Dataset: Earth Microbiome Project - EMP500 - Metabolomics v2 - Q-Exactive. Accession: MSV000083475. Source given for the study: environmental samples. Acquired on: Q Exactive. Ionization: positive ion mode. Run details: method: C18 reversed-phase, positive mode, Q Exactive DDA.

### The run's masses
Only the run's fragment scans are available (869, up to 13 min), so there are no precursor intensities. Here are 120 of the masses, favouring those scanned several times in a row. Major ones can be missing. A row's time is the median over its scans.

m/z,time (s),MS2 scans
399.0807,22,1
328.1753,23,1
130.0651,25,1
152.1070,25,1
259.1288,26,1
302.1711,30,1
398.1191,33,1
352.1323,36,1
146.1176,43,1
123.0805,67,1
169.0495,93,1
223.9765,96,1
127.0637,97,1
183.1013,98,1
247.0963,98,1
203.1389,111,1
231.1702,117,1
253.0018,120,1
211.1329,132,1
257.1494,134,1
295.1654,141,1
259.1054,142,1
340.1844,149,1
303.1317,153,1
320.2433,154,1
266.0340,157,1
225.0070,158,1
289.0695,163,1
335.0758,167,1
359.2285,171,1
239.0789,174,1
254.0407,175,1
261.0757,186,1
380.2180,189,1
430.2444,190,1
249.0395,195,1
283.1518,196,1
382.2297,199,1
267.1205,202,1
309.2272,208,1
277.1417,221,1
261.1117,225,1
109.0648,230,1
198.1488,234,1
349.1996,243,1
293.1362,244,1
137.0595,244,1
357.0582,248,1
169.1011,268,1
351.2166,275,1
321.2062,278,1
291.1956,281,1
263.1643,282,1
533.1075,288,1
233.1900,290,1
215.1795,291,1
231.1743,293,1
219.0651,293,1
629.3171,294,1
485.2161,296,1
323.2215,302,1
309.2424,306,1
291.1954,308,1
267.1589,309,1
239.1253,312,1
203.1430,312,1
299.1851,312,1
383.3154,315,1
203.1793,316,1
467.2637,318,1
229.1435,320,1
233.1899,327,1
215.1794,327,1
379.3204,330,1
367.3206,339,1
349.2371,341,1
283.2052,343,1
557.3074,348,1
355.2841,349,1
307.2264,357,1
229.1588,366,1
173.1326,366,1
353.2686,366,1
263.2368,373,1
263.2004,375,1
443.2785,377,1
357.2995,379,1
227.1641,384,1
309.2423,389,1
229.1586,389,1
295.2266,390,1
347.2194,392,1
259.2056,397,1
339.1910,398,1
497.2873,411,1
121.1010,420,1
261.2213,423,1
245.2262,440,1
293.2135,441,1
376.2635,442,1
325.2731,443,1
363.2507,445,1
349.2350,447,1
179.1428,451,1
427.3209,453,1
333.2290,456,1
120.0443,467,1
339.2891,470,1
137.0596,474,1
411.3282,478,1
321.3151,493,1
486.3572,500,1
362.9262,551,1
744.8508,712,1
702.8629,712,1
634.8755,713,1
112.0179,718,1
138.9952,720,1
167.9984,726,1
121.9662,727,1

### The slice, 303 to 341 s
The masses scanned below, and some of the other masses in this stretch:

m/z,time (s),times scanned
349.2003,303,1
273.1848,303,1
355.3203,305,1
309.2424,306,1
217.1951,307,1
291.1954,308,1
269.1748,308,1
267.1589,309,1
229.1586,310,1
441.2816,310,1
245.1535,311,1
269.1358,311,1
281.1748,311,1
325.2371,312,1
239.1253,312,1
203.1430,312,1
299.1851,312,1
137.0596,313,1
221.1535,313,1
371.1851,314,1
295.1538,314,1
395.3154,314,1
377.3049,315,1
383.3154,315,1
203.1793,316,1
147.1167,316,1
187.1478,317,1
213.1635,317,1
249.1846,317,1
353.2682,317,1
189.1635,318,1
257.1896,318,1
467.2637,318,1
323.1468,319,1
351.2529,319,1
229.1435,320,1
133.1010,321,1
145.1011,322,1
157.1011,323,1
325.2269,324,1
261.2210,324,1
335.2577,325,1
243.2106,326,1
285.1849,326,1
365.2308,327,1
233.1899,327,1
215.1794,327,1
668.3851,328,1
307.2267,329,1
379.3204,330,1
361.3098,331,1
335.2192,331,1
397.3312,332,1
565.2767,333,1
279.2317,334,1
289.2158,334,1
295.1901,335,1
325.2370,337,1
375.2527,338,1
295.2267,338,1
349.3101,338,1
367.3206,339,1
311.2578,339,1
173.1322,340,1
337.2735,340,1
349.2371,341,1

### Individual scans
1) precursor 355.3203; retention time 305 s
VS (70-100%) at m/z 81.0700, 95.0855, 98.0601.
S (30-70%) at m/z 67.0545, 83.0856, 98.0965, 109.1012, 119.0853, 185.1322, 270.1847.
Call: Best ion formula, uncertain: C22H43O3+. (p = 0.51).
Peak formulas, by exact mass:
- 119.0853 = C9H11+
- 109.1012 = C8H13+
- 95.0855 = C7H11+
- 83.0856 = C6H11+
- 81.0700 = C6H9+
- 67.0545 = C5H7+

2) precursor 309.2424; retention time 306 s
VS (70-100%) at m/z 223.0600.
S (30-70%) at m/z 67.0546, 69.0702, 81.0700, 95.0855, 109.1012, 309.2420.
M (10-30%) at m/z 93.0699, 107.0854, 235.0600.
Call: Ion formula C19H33O3+; adduct and structure open. (p = 1.00).
Peak formulas, by exact mass:
- 309.2420 = precursor
- 109.1012 = C8H13+
- 107.0854 = C8H11+
- 95.0855 = C7H11+
- 93.0699 = C7H9+
- 81.0700 = C6H9+
- 69.0702 = C5H9+
- 67.0546 = C5H7+

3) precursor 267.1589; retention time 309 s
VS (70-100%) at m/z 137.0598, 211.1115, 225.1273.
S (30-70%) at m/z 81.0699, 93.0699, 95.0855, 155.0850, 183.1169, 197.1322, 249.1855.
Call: C15H23O4+; most likely C15H22O4 as [M+H]+. No structure assigned. (p = 0.82).
Peak formulas, by exact mass:
- 183.1169 = C14H15+
- 155.0850 = C12H11+
- 137.0598 = C8H9O2+
- 95.0855 = C7H11+
- 93.0699 = C7H9+
- 81.0699 = C6H9+

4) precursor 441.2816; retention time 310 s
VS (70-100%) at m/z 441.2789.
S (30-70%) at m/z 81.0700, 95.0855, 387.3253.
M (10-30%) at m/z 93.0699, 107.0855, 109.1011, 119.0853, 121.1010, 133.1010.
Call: By mass alone: 119.0853 C9H11+, 109.1011 C8H13+, 107.0855 C8H11+, 95.0855 C7H11+, 93.0699 C7H9+, 81.0700 C6H9+.

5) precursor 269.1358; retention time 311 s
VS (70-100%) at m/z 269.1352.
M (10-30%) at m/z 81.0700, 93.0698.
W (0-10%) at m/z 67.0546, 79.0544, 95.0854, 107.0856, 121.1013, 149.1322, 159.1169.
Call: Best ion formula, uncertain: C12H22NaO5+. The call may need more than this one scan. (p = 0.55).
Peak formulas, by exact mass:
- 269.1352 = precursor
- 149.1322 = C11H17+
- 107.0856 = C8H11+
- 95.0854 = C7H11+
- 93.0698 = C7H9+
- 81.0700 = C6H9+
- 79.0544 = C6H7+
- 67.0546 = C5H7+

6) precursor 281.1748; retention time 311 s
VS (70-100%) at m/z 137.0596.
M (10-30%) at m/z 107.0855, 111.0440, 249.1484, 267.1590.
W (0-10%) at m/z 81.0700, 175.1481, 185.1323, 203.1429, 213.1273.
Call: C16H25O4+; most likely C16H24O4 as [M+H]+. No structure assigned. (p = 0.86).
Peak formulas, by exact mass:
- 267.1590 = C15H23O4+ loss of CH2
- 249.1484 = C15H21O3+ loss of CH4O
- 213.1273 = C15H17O+
- 203.1429 = C14H19O+ loss of C2H6O3
- 185.1323 = C14H17+
- 175.1481 = C13H19+
- 137.0596 = C8H9O2+
- 111.0440 = C6H7O2+
- 107.0855 = C8H11+
- 81.0700 = C6H9+

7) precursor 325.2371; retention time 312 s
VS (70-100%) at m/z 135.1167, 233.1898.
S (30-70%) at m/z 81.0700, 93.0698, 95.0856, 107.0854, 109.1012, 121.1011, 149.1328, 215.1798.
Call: Probably MG 16:3, C19H32O4, as [M+H]+. (p = 0.87).
Peak formulas, by exact mass:
- 233.1898 = C16H25O+ loss of C3H8O3
- 215.1798 = C16H23+
- 149.1328 = C11H17+
- 135.1167 = C10H15+
- 109.1012 = C8H13+
- 107.0854 = C8H11+
- 95.0856 = C7H11+
- 93.0698 = C7H9+
- 81.0700 = C6H9+

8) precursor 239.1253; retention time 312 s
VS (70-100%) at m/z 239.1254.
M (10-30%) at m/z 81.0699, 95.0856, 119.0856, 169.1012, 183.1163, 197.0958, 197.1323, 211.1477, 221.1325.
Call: Best ion formula, uncertain: C11H20NaO4+. (p = 0.76).
Peak formulas, by exact mass:
- 239.1254 = precursor
- 119.0856 = C9H11+
- 95.0856 = C7H11+
- 81.0699 = C6H9+

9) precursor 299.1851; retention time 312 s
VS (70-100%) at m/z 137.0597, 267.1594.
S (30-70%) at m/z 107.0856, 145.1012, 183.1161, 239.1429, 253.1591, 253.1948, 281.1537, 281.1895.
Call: Best ion formula, uncertain: C16H27O5+. (p = 0.80).
Peak formulas, by exact mass:
- 267.1594 = C15H23O4+ loss of CH4O
- 183.1161 = C14H15+
- 145.1012 = C11H13+
- 137.0597 = C8H9O2+
- 107.0856 = C8H11+

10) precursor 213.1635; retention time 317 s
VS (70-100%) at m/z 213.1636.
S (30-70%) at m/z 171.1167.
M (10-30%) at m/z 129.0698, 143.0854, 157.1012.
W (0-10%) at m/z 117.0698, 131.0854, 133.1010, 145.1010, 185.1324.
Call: Ion formula C16H21+; adduct and structure open. (p = 1.00).
Peak formulas, by exact mass:
- 213.1636 = precursor
- 185.1324 = C14H17+ loss of C2H4
- 171.1167 = C13H15+ loss of C3H6
- 157.1012 = C12H13+ loss of C4H8
- 145.1010 = C11H13+ loss of C5H8
- 143.0854 = C11H11+ loss of C5H10
- 131.0854 = C10H11+ loss of C6H10
- 129.0698 = C10H9+ loss of C6H12
- 117.0698 = C9H9+ loss of C7H12

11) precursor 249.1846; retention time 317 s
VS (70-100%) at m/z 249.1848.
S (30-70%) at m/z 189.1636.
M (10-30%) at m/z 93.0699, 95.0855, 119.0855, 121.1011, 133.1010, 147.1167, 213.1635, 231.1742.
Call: Ion formula C16H25O2+; adduct and structure open. Possibly formed in the source. (p = 1.00).
Peak formulas, by exact mass:
- 249.1848 = precursor
- 231.1742 = C16H23O+ loss of H2O
- 213.1635 = C16H21+ loss of 2 H2O
- 189.1636 = C14H21+ loss of C2H4O2
- 147.1167 = C11H15+
- 119.0855 = C9H11+
- 95.0855 = C7H11+
- 93.0699 = C7H9+

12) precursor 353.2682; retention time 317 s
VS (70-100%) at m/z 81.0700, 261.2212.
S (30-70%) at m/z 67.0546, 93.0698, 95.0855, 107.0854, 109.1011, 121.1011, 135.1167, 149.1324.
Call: Tentatively the lipid MG 18:3 (C21H36O4, [M+H]+). (p = 0.57).
Peak formulas, by exact mass:
- 261.2212 = C18H29O+ loss of C3H8O3
- 149.1324 = C11H17+
- 135.1167 = C10H15+
- 109.1011 = C8H13+
- 107.0854 = C8H11+
- 95.0855 = C7H11+
- 93.0698 = C7H9+
- 81.0700 = C6H9+
- 67.0546 = C5H7+

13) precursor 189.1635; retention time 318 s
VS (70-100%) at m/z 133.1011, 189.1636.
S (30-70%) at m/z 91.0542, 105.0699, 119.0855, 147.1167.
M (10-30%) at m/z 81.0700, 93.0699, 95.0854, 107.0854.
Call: Ion formula C14H21+; adduct and structure open. (p = 1.00).
Peak formulas, by exact mass:
- 189.1636 = precursor
- 147.1167 = C11H15+ loss of C3H6
- 119.0855 = C9H11+ loss of C5H10
- 107.0854 = C8H11+ loss of C6H10
- 105.0699 = C8H9+ loss of C6H12
- 95.0854 = C7H11+ loss of C7H10
- 93.0699 = C7H9+ loss of C7H12
- 91.0542 = C7H7+ loss of C7H14
- 81.0700 = C6H9+

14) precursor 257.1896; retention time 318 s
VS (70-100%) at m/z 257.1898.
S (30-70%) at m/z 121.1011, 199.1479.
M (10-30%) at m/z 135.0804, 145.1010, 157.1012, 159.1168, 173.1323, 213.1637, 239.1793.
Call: Ion formula C18H25O+; adduct and structure open. (p = 1.00). Class: Prenol lipids.
Peak formulas, by exact mass:
- 257.1898 = precursor
- 239.1793 = C18H23+ loss of H2O
- 213.1637 = C16H21+ loss of C2H4O
- 199.1479 = C15H19+ loss of C3H6O
- 173.1323 = C13H17+ loss of C5H8O
- 159.1168 = C12H15+ loss of C6H10O
- 157.1012 = C12H13+
- 145.1010 = C11H13+
- 135.0804 = C9H11O+

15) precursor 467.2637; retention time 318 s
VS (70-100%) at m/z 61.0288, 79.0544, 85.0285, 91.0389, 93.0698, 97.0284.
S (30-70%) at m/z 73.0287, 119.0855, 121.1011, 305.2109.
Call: Probably MGMG 16:4, C25H40O9, as [M+H-H2O]+. (p = 0.77).
Peak formulas, by exact mass:
- 305.2109 = C19H29O3+
- 119.0855 = C9H11+
- 97.0284 = C5H5O2+
- 93.0698 = C7H9+
- 91.0389 = C3H7O3+
- 85.0285 = C4H5O2+
- 79.0544 = C6H7+
- 73.0287 = C3H5O2+
- 61.0288 = C2H5O2+

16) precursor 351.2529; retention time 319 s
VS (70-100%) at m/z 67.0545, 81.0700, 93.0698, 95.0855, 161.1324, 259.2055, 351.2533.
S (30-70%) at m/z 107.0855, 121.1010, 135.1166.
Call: Tentatively the lipid MG 18:4 (C21H34O4, [M+H]+). (p = 0.68).
Peak formulas, by exact mass:
- 351.2533 = precursor
- 259.2055 = C18H27O+ loss of C3H8O3
- 161.1324 = C12H17+
- 135.1166 = C10H15+
- 107.0855 = C8H11+
- 95.0855 = C7H11+
- 93.0698 = C7H9+
- 81.0700 = C6H9+
- 67.0545 = C5H7+

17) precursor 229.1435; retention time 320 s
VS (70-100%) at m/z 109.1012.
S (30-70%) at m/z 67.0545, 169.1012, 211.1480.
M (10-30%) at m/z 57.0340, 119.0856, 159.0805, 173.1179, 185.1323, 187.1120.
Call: Best ion formula, uncertain: C12H21O4+. (p = 0.80).
Peak formulas, by exact mass:
- 173.1179 = C9H17O3+ loss of C3H4O
- 159.0805 = C11H11O+
- 119.0856 = C9H11+
- 109.1012 = C8H13+
- 67.0545 = C5H7+
- 57.0340 = C3H5O+

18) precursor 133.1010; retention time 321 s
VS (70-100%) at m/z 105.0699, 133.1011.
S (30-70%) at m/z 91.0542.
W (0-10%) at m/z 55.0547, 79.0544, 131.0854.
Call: Ion formula C10H13+; adduct and structure open. (p = 1.00).
Peak formulas, by exact mass:
- 105.0699 = C8H9+ loss of C2H4
- 91.0542 = C7H7+ loss of C3H6
- 79.0544 = C6H7+ loss of C4H6

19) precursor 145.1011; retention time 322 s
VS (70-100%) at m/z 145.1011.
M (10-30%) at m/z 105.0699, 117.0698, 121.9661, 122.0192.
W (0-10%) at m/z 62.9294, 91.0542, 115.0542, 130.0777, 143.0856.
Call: Ion formula C11H13+; adduct and structure open. (p = 1.00).
Peak formulas, by exact mass:
- 145.1011 = precursor
- 130.0777 = C10H10+•
- 117.0698 = C9H9+ loss of C2H4
- 115.0542 = C9H7+ loss of C2H6
- 105.0699 = C8H9+ loss of C3H4
- 91.0542 = C7H7+ loss of C4H6
Chance of each structure for C11H14O [M+H-H2O]+:
- 4-methyl-1,2,3,4-tetrahydronaphthalen-1-ol, CC1CCC(O)c2ccccc21 7%
- 1-methyl-3,4-dihydro-2H-naphthalen-1-ol, CC1(O)CCCc2ccccc21 7%
- 2,2-dimethyl-1,3-dihydroinden-1-ol, CC1(C)Cc2ccccc2C1O 3%
- other 83%

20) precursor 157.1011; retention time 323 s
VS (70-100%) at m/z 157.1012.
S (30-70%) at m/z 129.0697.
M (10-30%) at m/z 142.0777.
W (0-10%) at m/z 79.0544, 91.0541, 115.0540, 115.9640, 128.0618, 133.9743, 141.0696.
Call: Ion formula C12H13+; adduct and structure open. (p = 1.00).
Peak formulas, by exact mass:
- 157.1012 = precursor
- 142.0777 = C11H10+•
- 141.0696 = C11H9+ loss of CH4
- 129.0697 = C10H9+ loss of C2H4
- 115.0540 = C9H7+ loss of C3H6
- 91.0541 = C7H7+ loss of C5H6

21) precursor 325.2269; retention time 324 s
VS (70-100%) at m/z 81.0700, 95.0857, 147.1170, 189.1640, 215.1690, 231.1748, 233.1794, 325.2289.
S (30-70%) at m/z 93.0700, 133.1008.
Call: By mass alone: 147.1170 C11H15+, 95.0857 C7H11+, 93.0700 C7H9+, 81.0700 C6H9+.

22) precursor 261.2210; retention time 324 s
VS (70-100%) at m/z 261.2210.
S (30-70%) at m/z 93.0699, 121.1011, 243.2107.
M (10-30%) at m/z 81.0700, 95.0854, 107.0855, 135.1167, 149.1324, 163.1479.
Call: Ion formula C18H29O+; adduct and structure open. (p = 1.00).
Peak formulas, by exact mass:
- 261.2210 = precursor
- 243.2107 = C18H27+ loss of H2O
- 163.1479 = C12H19+ loss of C6H10O
- 149.1324 = C11H17+
- 135.1167 = C10H15+
- 107.0855 = C8H11+
- 95.0854 = C7H11+
- 93.0699 = C7H9+
- 81.0700 = C6H9+

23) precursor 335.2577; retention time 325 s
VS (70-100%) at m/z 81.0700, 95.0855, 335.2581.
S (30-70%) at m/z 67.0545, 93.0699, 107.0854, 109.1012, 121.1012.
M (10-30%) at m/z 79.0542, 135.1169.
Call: Ion formula C21H35O3+; adduct and structure open. (p = 1.00).
Peak formulas, by exact mass:
- 335.2581 = precursor
- 135.1169 = C10H15+
- 109.1012 = C8H13+
- 107.0854 = C8H11+
- 95.0855 = C7H11+
- 93.0699 = C7H9+
- 81.0700 = C6H9+
- 79.0542 = C6H7+
- 67.0545 = C5H7+

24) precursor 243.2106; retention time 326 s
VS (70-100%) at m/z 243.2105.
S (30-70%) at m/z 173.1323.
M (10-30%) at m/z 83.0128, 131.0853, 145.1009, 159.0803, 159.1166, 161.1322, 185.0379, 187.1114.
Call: Ion formula C18H27+; adduct and structure open. (p = 0.92).
Peak formulas, by exact mass:
- 243.2105 = precursor
- 173.1323 = C13H17+ loss of C5H10
- 161.1322 = C12H17+ loss of C6H10
- 159.1166 = C12H15+ loss of C6H12
- 145.1009 = C11H13+ loss of C7H14
- 131.0853 = C10H11+

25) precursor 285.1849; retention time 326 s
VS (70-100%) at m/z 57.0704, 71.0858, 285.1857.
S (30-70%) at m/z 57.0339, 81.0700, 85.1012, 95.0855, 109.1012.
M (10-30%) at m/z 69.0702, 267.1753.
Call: Ion formula C19H25O2+; adduct and structure open. (p = 0.99).
Peak formulas, by exact mass:
- 285.1857 = precursor
- 109.1012 = C8H13+
- 95.0855 = C7H11+
- 85.1012 = C6H13+
- 81.0700 = C6H9+
- 71.0858 = C5H11+
- 69.0702 = C5H9+
- 57.0704 = C4H9+
- 57.0339 = C3H5O+

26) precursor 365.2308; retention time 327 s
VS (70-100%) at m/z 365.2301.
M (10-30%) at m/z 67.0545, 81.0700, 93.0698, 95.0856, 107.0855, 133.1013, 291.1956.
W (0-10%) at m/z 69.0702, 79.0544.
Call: Ion formula C21H33O5+; adduct and structure open. (p = 0.99).
Peak formulas, by exact mass:
- 365.2301 = precursor
- 291.1956 = C18H27O3+ loss of C3H6O2
- 107.0855 = C8H11+
- 95.0856 = C7H11+
- 93.0698 = C7H9+
- 81.0700 = C6H9+
- 79.0544 = C6H7+
- 69.0702 = C5H9+
- 67.0545 = C5H7+

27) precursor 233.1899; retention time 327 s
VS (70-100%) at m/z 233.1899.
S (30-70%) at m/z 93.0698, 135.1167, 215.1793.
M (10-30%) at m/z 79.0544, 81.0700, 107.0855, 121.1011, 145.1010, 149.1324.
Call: Ion formula C16H25O+; adduct and structure open. (p = 1.00).
Peak formulas, by exact mass:
- 233.1899 = precursor
- 215.1793 = C16H23+ loss of H2O
- 149.1324 = C11H17+ loss of C5H8O
- 145.1010 = C11H13+ loss of C5H12O
- 135.1167 = C10H15+ loss of C6H10O
- 107.0855 = C8H11+
- 93.0698 = C7H9+
- 81.0700 = C6H9+
- 79.0544 = C6H7+

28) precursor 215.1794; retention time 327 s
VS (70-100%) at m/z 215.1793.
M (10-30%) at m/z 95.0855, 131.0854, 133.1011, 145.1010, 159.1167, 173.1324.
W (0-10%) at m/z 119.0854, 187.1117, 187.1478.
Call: Ion formula C16H23+; adduct and structure open. (p = 1.00).
Peak formulas, by exact mass:
- 215.1793 = precursor
- 187.1478 = C14H19+ loss of C2H4
- 173.1324 = C13H17+ loss of C3H6
- 159.1167 = C12H15+ loss of C4H8
- 145.1010 = C11H13+ loss of C5H10
- 131.0854 = C10H11+ loss of C6H12
- 119.0854 = C9H11+ loss of C7H12
- 95.0855 = C7H11+

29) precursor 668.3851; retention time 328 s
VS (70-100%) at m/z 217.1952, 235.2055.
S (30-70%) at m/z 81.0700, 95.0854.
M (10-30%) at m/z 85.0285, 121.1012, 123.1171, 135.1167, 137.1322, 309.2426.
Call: Best ion formula, uncertain: C31H58NO14+.
Peak formulas, by exact mass:
- 309.2426 = C19H33O3+
- 235.2055 = C16H27O+
- 217.1952 = C16H25+
- 137.1322 = C10H17+
- 135.1167 = C10H15+
- 123.1171 = C9H15+
- 95.0854 = C7H11+
- 85.0285 = C4H5O2+
- 81.0700 = C6H9+

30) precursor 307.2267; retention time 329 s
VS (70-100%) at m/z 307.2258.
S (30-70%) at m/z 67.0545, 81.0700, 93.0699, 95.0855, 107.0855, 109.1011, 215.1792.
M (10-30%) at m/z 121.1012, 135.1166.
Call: Tentatively the lipid MG 16:3 (C19H32O4, [M+H-H2O]+). (p = 0.57).
Peak formulas, by exact mass:
- 307.2258 = precursor
- 215.1792 = C16H23+ loss of C3H8O3
- 135.1166 = C10H15+
- 109.1011 = C8H13+
- 107.0855 = C8H11+
- 95.0855 = C7H11+
- 93.0699 = C7H9+
- 81.0700 = C6H9+
- 67.0545 = C5H7+

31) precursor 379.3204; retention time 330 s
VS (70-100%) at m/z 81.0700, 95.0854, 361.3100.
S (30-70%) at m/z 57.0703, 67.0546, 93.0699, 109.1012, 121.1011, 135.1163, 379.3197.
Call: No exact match. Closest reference: FA 18:3;O ([M+H]+ 295.2268), shifted by +84.0939 (+C6H12). That gives C24H42O3 ([M+H]+). Likely change: C6H12 more (longer chain). The formula is firmer than the structure.
Peak formulas, by exact mass:
- 379.3197 = precursor
- 361.3100 = C24H41O2+ loss of H2O
- 135.1163 = C10H15+
- 109.1012 = C8H13+
- 95.0854 = C7H11+
- 93.0699 = C7H9+
- 81.0700 = C6H9+
- 67.0546 = C5H7+
- 57.0703 = C4H9+

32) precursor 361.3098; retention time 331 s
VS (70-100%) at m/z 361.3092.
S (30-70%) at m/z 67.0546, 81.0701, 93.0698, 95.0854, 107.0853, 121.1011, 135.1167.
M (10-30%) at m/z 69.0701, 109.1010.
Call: Appears at about the same time as scan 31, and the two masses fit one molecule, C24H42O3, as [M+H]+ there and [M+H-H2O]+ here. That would make the ion C24H41O2+.
Peak formulas, by exact mass:
- 361.3092 = precursor
- 135.1167 = C10H15+
- 109.1010 = C8H13+
- 107.0853 = C8H11+
- 95.0854 = C7H11+
- 93.0698 = C7H9+
- 81.0701 = C6H9+
- 69.0701 = C5H9+
- 67.0546 = C5H7+

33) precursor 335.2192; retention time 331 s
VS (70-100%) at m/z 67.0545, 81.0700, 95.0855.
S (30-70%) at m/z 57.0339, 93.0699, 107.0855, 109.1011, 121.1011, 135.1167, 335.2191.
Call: C18H32NaO4+; most likely C18H32O4 as [M+Na]+. No structure assigned. (p = 0.76).
Peak formulas, by exact mass:
- 335.2191 = precursor
- 135.1167 = C10H15+
- 109.1011 = C8H13+
- 107.0855 = C8H11+
- 95.0855 = C7H11+
- 93.0699 = C7H9+
- 81.0700 = C6H9+
- 67.0545 = C5H7+
- 57.0339 = C3H5O+

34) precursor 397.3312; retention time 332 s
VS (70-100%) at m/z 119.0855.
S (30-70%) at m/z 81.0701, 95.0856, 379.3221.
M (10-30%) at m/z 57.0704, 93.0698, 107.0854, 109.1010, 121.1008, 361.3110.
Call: Ion formula C24H45O4+; adduct and structure open. (p = 0.98).
Peak formulas, by exact mass:
- 361.3110 = C24H41O2+ loss of 2 H2O
- 119.0855 = C9H11+
- 109.1010 = C8H13+
- 107.0854 = C8H11+
- 95.0856 = C7H11+
- 93.0698 = C7H9+
- 81.0701 = C6H9+
- 57.0704 = C4H9+
Chance of each structure for C24H44O4 [M+H]+:
- 2-[(2S,4R)-2,4-dihydroxynonadecyl]-2,3-dihydropyran-6-one, CCCCCCCCCCCCCCCC(O)CC(O)CC1CC=CC(=O)O1 7%
- other 93%

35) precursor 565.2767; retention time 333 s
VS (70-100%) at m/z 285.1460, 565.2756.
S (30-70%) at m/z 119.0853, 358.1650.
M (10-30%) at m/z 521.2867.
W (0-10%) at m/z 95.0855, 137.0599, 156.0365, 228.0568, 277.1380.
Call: Tentatively Calbistrin C, CC(C=CC=C(C)C(O)C(C)C(=O)OC1CC(C)C=C2C=CC(C)(O)C(C)(C(=O)CCO)C21)=CC=CC(=O)O (C31H42O8, [M+Na]+). (p = 0.59).
Peak formulas, by exact mass:
- 565.2756 = precursor
- 521.2867 = C30H42NaO6+ loss of CO2
- 285.1460 = C16H22NaO3+
- 137.0599 = C8H9O2+
- 119.0853 = C9H11+
- 95.0855 = C7H11+
Chance of each structure for C31H42O8 [M+Na]+:
- Calbistrin C, CC(C=CC=C(C)C(O)C(C)C(=O)OC1CC(C)C=C2C=CC(C)(O)C(C)(C(=O)CCO)C21)=CC=CC(=O)O 59%
- other 41%

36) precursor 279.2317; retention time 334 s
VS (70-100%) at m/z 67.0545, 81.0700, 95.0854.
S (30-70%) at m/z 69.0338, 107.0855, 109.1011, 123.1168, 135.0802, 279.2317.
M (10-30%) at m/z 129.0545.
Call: Ion formula C18H31O2+; adduct and structure open. (p = 1.00). Class: Fatty Acyls.
Peak formulas, by exact mass:
- 279.2317 = precursor
- 135.0802 = C9H11O+
- 123.1168 = C9H15+
- 109.1011 = C8H13+
- 107.0855 = C8H11+
- 95.0854 = C7H11+
- 81.0700 = C6H9+
- 69.0338 = C4H5O+
- 67.0545 = C5H7+

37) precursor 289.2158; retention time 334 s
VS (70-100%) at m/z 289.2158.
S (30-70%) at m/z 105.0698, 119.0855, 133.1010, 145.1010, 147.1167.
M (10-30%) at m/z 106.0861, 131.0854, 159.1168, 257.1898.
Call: Ion formula C19H29O2+; adduct and structure open. (p = 1.00).
Peak formulas, by exact mass:
- 289.2158 = precursor
- 257.1898 = C18H25O+ loss of CH4O
- 159.1168 = C12H15+
- 147.1167 = C11H15+
- 145.1010 = C11H13+
- 131.0854 = C10H11+
- 119.0855 = C9H11+
- 105.0698 = C8H9+

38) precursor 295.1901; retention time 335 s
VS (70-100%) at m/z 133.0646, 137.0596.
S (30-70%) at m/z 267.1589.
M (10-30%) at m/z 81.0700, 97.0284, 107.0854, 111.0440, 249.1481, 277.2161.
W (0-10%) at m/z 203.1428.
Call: Ion formula C17H27O4+; adduct and structure open. (p = 0.97).
Peak formulas, by exact mass:
- 267.1589 = C15H23O4+ loss of C2H4
- 249.1481 = C15H21O3+ loss of C2H6O
- 203.1428 = C14H19O+ loss of C3H8O3
- 137.0596 = C8H9O2+
- 133.0646 = C9H9O+
- 111.0440 = C6H7O2+
- 107.0854 = C8H11+
- 97.0284 = C5H5O2+
- 81.0700 = C6H9+

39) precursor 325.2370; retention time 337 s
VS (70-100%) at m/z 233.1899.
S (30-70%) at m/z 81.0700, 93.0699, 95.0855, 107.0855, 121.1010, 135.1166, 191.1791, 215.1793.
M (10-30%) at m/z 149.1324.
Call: Probably MG 16:3, C19H32O4, as [M+H]+. (p = 0.86).
Peak formulas, by exact mass:
- 233.1899 = C16H25O+ loss of C3H8O3
- 215.1793 = C16H23+
- 191.1791 = C14H23+
- 149.1324 = C11H17+
- 135.1166 = C10H15+
- 107.0855 = C8H11+
- 95.0855 = C7H11+
- 93.0699 = C7H9+
- 81.0700 = C6H9+

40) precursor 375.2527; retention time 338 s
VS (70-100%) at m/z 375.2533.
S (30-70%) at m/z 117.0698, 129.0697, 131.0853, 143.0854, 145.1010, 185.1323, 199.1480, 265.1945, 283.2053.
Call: Ion formula C23H35O4+; adduct and structure open. (p = 1.00).
Peak formulas, by exact mass:
- 375.2533 = precursor
- 283.2053 = C20H27O+ loss of C3H8O3
- 265.1945 = C20H25+
- 199.1480 = C15H19+
- 185.1323 = C14H17+
- 145.1010 = C11H13+
- 143.0854 = C11H11+
- 131.0853 = C10H11+
- 129.0697 = C10H9+
- 117.0698 = C9H9+

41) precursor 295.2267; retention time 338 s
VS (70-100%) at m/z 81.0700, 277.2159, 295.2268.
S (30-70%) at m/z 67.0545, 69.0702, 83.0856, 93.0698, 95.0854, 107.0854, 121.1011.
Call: Ion formula C18H31O3+; adduct and structure open. (p = 1.00).
Peak formulas, by exact mass:
- 295.2268 = precursor
- 277.2159 = C18H29O2+ loss of H2O
- 107.0854 = C8H11+
- 95.0854 = C7H11+
- 93.0698 = C7H9+
- 83.0856 = C6H11+
- 81.0700 = C6H9+
- 69.0702 = C5H9+
- 67.0545 = C5H7+

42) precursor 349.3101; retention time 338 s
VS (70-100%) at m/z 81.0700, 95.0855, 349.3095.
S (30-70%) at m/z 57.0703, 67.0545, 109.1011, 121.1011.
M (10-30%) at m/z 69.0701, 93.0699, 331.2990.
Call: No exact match. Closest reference: FA 20:2;O ([M+H-H2O]+ 307.2632), shifted by +42.0470 (+C3H6). Ion formula C23H41O2+. Probably C3H6 more (longer chain); the site is not known. The formula is firmer than the structure.
Peak formulas, by exact mass:
- 349.3095 = precursor
- 331.2990 = C23H39O+ loss of H2O
- 109.1011 = C8H13+
- 95.0855 = C7H11+
- 93.0699 = C7H9+
- 81.0700 = C6H9+
- 69.0701 = C5H9+
- 67.0545 = C5H7+
- 57.0703 = C4H9+

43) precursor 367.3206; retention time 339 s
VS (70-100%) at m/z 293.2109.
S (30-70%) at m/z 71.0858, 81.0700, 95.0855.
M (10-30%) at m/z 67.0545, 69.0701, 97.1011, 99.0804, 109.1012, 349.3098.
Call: C23H43O3+; most likely C23H42O3 as [M+H]+. No structure assigned. (p = 0.71).
Peak formulas, by exact mass:
- 349.3098 = C23H41O2+ loss of H2O
- 109.1012 = C8H13+
- 99.0804 = C6H11O+
- 97.1011 = C7H13+
- 95.0855 = C7H11+
- 81.0700 = C6H9+
- 71.0858 = C5H11+
- 69.0701 = C5H9+
- 67.0545 = C5H7+

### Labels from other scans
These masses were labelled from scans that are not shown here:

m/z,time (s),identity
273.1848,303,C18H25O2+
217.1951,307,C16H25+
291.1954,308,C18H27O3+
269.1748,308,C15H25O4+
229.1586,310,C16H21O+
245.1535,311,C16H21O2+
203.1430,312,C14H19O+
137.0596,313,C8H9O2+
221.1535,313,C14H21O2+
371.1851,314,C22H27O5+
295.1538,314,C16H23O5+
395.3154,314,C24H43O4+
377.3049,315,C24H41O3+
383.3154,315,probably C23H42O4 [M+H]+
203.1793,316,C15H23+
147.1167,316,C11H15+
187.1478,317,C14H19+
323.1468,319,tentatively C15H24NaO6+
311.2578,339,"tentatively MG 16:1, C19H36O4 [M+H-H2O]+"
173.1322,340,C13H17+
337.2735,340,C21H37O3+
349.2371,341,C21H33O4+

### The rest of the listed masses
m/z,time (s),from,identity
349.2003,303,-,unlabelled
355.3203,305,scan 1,tentatively C22H43O3+
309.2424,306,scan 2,C19H33O3+
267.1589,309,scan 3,probably C15H22O4 [M+H]+
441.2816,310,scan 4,unlabelled
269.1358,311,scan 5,tentatively C12H22NaO5+
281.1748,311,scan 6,probably C16H24O4 [M+H]+
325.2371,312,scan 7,"likely MG 16:3, C19H32O4 [M+H]+"
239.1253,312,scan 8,tentatively C11H20NaO4+
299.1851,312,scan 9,tentatively C16H27O5+
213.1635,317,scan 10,C16H21+
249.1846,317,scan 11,C16H25O2+
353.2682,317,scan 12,"tentatively MG 18:3, C21H36O4 [M+H]+"
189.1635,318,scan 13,C14H21+
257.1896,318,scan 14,C18H25O+
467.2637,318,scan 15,"likely MGMG 16:4, C25H40O9 [M+H-H2O]+"
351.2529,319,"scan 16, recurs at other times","tentatively MG 18:4, C21H34O4 [M+H]+ (perhaps background, or a peak's tail)"
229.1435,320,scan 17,tentatively C12H21O4+
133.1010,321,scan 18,C10H13+
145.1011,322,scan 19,C11H13+
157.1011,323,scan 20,C12H13+
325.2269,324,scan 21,unlabelled
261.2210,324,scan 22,C18H29O+
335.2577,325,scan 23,C21H35O3+
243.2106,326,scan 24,C18H27+
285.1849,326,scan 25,C19H25O2+
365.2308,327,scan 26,C21H33O5+
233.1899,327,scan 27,C16H25O+
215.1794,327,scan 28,C16H23+
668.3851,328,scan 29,tentatively C31H58NO14+
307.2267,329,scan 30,"tentatively MG 16:3, C19H32O4 [M+H-H2O]+"
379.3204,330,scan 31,probably C24H42O3 [M+H]+
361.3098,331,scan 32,C24H41O2+
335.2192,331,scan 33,probably C18H32O4 [M+Na]+
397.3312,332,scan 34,C24H45O4+
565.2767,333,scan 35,"tentatively Calbistrin C, C31H42O8 [M+Na]+"
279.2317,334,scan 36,C18H31O2+
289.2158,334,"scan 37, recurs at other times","C19H29O2+ (perhaps background, or a peak's tail)"
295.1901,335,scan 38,C17H27O4+
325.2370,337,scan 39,"likely MG 16:3, C19H32O4 [M+H]+"
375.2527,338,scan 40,C23H35O4+
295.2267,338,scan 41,C18H31O3+
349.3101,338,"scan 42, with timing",probably [M+H-H2O]+ of the molecule that gives 367.3206 (C23H42O3)
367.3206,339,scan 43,probably C23H42O3 [M+H]+

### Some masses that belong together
- At 339 s, 2 masses probably come from one molecule, C23H42O3: 367.3206 [M+H]+ and 349.3101 [M+H-H2O]+.